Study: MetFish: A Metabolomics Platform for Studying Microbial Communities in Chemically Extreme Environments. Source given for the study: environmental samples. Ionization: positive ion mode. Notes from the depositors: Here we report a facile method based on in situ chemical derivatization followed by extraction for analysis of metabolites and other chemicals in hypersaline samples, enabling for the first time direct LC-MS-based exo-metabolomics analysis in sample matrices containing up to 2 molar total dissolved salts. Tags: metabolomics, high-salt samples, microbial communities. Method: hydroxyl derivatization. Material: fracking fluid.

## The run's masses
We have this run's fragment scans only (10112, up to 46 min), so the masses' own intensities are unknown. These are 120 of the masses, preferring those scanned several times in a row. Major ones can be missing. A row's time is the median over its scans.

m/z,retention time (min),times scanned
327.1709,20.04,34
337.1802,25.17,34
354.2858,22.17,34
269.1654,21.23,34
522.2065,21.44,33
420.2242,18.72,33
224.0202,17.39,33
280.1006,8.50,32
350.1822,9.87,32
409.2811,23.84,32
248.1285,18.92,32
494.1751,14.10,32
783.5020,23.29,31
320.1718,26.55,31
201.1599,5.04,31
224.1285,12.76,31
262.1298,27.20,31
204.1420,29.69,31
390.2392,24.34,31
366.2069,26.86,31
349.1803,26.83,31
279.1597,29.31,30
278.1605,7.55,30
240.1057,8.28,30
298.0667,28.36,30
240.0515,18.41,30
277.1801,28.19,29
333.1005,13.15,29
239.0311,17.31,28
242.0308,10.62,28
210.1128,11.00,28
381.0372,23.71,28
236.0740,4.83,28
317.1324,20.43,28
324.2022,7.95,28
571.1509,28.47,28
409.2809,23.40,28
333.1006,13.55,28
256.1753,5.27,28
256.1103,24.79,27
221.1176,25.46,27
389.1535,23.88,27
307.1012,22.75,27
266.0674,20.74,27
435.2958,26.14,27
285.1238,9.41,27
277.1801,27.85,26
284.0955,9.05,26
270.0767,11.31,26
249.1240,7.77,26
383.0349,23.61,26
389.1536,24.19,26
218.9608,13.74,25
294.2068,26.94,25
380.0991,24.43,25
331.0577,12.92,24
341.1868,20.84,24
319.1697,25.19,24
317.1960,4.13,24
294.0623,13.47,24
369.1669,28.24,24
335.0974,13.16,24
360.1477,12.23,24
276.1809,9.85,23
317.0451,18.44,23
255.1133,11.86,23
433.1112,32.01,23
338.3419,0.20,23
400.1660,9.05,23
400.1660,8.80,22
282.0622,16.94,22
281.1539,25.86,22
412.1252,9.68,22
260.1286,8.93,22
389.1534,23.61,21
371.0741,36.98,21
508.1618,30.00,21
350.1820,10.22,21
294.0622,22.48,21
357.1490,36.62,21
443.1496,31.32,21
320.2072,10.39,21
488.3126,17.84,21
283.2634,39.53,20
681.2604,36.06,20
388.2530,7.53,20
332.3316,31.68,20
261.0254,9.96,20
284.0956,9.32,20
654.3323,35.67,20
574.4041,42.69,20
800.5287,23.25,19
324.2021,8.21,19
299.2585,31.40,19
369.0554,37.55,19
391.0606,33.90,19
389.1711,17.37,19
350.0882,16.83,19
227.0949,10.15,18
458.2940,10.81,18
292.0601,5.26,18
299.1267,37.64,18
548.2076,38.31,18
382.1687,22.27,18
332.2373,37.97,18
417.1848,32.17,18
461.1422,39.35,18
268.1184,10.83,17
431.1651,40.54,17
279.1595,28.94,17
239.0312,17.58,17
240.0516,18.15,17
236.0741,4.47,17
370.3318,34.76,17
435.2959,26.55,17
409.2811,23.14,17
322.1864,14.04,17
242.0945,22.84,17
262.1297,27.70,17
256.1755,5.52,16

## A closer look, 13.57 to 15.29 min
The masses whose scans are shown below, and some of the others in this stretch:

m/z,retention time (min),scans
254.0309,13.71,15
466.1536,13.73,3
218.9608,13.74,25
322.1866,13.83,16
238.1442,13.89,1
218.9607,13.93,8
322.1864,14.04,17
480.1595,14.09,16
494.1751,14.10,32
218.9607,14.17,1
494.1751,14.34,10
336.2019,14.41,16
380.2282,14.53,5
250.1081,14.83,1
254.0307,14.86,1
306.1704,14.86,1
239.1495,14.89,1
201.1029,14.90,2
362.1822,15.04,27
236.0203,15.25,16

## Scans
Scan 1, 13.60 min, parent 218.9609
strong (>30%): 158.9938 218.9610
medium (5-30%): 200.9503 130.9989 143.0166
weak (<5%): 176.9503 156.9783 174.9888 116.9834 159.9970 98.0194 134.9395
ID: Neutral losses: H2O to 200.9503. Ion formula probably C7H7O2S3+. Confidence 0.67.
Ranked candidates for C7H6O2S3 [M+H]+: CC(=O)c1sc(=S)sc1C(C)=O (in silico) 0.12; other 0.88

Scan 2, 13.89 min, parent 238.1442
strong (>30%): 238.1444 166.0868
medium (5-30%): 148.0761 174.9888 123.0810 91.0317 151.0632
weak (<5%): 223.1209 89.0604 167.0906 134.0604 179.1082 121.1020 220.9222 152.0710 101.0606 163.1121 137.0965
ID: Ion C13H20NO3+, likely [M+H]+ of C13H19NO3; structure open. Confidence 0.78.

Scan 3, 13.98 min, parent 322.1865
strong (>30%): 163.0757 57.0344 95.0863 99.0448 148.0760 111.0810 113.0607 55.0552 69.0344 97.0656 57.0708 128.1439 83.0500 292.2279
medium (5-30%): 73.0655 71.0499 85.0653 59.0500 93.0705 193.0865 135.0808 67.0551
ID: Composition C14H28NO7+; not identified further. Confidence 0.91.

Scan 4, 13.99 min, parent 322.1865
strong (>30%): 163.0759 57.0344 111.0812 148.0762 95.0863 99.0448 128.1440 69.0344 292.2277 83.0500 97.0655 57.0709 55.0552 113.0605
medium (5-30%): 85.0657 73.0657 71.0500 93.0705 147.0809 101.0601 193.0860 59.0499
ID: Composition C14H28NO7+; not identified further. Confidence 0.91.

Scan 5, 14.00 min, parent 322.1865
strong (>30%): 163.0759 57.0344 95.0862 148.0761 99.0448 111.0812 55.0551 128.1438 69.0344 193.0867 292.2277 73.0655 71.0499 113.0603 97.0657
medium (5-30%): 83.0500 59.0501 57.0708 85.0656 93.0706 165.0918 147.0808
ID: Composition C14H28NO7+; not identified further. Confidence 0.91.

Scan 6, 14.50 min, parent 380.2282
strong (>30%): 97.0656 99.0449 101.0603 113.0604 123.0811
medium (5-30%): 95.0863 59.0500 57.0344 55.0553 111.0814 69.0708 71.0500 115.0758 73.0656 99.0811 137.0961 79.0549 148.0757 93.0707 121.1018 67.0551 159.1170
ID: Ion C17H34NO8+, likely [M+NH4]+ of C17H30O8; structure open. Confidence 0.97.

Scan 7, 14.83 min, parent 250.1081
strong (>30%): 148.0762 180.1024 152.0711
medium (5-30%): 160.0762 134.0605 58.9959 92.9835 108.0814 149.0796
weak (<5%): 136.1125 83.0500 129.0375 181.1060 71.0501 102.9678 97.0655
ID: Composition C13H16NO4+; not identified further. Confidence 0.92.

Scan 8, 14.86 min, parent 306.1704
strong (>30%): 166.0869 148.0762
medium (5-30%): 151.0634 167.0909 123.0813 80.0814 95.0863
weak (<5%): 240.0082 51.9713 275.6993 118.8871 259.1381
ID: Composition C17H24NO4+; not identified further. Confidence 0.93.

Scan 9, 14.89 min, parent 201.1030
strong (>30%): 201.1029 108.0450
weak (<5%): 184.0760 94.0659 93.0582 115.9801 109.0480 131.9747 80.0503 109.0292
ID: 4,4`-Oxydianiline, C12H12N2O, [M+H]+, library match (level 2). SMILES c1(Oc2ccc(N)cc2)ccc(N)cc1

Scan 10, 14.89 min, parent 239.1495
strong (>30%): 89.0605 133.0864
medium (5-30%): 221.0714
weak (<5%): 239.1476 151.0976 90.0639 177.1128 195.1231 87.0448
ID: [M+H]+ of C10H22O6, probably pentaethylene glycol, OCCOCCOCCOCCOCCO. Confidence 0.88.
Ranked candidates for C10H22O6 [M+H]+: pentaethylene glycol, OCCOCCOCCOCCOCCO 0.88; other 0.12

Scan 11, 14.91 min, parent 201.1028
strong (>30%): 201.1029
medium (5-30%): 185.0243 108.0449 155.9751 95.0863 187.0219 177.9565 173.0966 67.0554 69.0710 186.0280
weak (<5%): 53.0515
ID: Ion formula probably C12H13N2O+.

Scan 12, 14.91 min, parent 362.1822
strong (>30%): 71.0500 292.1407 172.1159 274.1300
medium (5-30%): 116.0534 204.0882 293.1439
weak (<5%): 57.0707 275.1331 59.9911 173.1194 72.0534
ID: Low-mass fragments fit 71.0500 C4H7O+. Formula candidates: C17H32NO3S2+, score 0.15. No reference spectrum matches.

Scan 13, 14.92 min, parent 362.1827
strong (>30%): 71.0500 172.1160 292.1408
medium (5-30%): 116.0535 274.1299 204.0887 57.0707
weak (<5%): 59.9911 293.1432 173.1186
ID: Low-mass fragments fit 71.0500 C4H7O+, 57.0707 C4H9+. No confident formula. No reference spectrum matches.

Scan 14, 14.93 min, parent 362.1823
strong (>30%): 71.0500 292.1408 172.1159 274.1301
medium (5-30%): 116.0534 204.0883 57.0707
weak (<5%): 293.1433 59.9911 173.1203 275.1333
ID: Low-mass fragments fit 71.0500 C4H7O+, 57.0707 C4H9+. Formula candidates: C17H32NO3S2+, score 0.16. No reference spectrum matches.

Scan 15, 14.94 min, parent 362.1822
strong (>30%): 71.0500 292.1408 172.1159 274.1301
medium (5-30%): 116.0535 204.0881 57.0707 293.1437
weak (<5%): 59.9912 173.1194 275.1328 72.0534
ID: Low-mass fragments fit 71.0500 C4H7O+, 57.0707 C4H9+. Formula candidates: C17H32NO3S2+, score 0.15. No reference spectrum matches.

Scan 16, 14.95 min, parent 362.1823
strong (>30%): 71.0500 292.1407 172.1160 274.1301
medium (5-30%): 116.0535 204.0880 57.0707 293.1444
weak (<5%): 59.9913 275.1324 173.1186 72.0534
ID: Low-mass fragments fit 71.0500 C4H7O+, 57.0707 C4H9+. Formula candidates: C17H32NO3S2+, score 0.15. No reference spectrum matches.

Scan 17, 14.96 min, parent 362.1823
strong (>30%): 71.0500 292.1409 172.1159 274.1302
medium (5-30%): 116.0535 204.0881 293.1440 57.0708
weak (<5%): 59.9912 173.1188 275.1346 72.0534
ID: Low-mass fragments fit 71.0500 C4H7O+, 57.0708 C4H9+. Formula candidates: C17H32NO3S2+, score 0.16. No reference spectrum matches.

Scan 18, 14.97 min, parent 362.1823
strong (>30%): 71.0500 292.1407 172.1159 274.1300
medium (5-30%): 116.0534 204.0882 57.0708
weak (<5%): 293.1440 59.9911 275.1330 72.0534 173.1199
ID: Low-mass fragments fit 71.0500 C4H7O+, 57.0708 C4H9+. Formula candidates: C17H32NO3S2+, score 0.15. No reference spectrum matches.

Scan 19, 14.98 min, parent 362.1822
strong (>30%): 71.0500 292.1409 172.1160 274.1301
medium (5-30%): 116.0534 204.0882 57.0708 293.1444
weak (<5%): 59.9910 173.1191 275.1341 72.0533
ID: Low-mass fragments fit 71.0500 C4H7O+, 57.0708 C4H9+. Formula candidates: C17H32NO3S2+, score 0.14. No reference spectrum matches.

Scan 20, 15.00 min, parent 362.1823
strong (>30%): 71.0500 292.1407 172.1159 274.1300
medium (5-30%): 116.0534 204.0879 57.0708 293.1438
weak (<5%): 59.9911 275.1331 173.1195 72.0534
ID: Low-mass fragments fit 71.0500 C4H7O+, 57.0708 C4H9+. Formula candidates: C17H32NO3S2+, score 0.15. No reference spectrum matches.

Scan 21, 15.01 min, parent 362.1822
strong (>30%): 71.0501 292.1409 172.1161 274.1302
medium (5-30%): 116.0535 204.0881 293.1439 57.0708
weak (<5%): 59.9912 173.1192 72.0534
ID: Low-mass fragments fit 71.0501 C4H7O+, 57.0708 C4H9+. Formula candidates: C17H32NO3S2+, score 0.15. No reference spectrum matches.

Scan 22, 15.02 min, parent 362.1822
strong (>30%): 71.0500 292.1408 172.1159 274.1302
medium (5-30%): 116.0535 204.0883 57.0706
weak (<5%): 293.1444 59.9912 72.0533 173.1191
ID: Low-mass fragments fit 71.0500 C4H7O+, 57.0706 C4H9+. Formula candidates: C17H32NO3S2+, score 0.15. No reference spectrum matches.

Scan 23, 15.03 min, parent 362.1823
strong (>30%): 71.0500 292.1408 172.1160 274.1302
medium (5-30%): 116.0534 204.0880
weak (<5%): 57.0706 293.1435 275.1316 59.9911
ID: Low-mass fragments fit 71.0500 C4H7O+. Formula candidates: C17H32NO3S2+, score 0.15. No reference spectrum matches.

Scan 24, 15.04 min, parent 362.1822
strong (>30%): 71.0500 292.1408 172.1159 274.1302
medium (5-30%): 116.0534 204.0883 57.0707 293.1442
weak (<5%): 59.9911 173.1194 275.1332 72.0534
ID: Low-mass fragments fit 71.0500 C4H7O+, 57.0707 C4H9+. Formula candidates: C17H32NO3S2+, score 0.15. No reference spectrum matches.

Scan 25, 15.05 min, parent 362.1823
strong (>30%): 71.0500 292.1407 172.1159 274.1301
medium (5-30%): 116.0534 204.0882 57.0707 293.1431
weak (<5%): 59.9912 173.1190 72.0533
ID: Low-mass fragments fit 71.0500 C4H7O+, 57.0707 C4H9+. Formula candidates: C17H32NO3S2+, score 0.15. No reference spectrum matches.

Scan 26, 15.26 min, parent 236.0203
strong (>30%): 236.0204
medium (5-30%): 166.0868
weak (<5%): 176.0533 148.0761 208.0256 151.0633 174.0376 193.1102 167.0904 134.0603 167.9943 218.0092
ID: Composition C11H10NOS2+; not identified further. This ion alone may not settle the call.

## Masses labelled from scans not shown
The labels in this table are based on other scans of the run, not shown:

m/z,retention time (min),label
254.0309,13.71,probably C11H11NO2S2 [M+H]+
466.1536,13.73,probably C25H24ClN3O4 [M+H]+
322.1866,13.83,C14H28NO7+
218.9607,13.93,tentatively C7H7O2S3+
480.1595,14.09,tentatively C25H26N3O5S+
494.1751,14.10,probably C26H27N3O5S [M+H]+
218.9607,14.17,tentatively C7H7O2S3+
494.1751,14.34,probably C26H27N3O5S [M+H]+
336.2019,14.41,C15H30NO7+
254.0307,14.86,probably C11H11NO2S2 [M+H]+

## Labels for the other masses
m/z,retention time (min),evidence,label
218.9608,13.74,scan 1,tentatively C7H7O2S3+
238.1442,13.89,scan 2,probably C13H19NO3 [M+H]+
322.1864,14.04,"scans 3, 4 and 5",C14H28NO7+
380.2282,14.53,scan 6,probably C17H30O8 [M+NH4]+
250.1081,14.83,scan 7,C13H16NO4+
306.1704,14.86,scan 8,C17H24NO4+
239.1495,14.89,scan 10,"likely pentaethylene glycol, C10H22O6 [M+H]+, usually a lab contaminant"
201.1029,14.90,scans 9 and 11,"putatively 4,4`-Oxydianiline, C12H12N2O [M+H]+, usually a lab contaminant"
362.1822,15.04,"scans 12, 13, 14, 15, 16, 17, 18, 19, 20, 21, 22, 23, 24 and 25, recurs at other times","unlabelled (perhaps background, or a peak's tail)"
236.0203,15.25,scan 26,probably C11H10NOS2+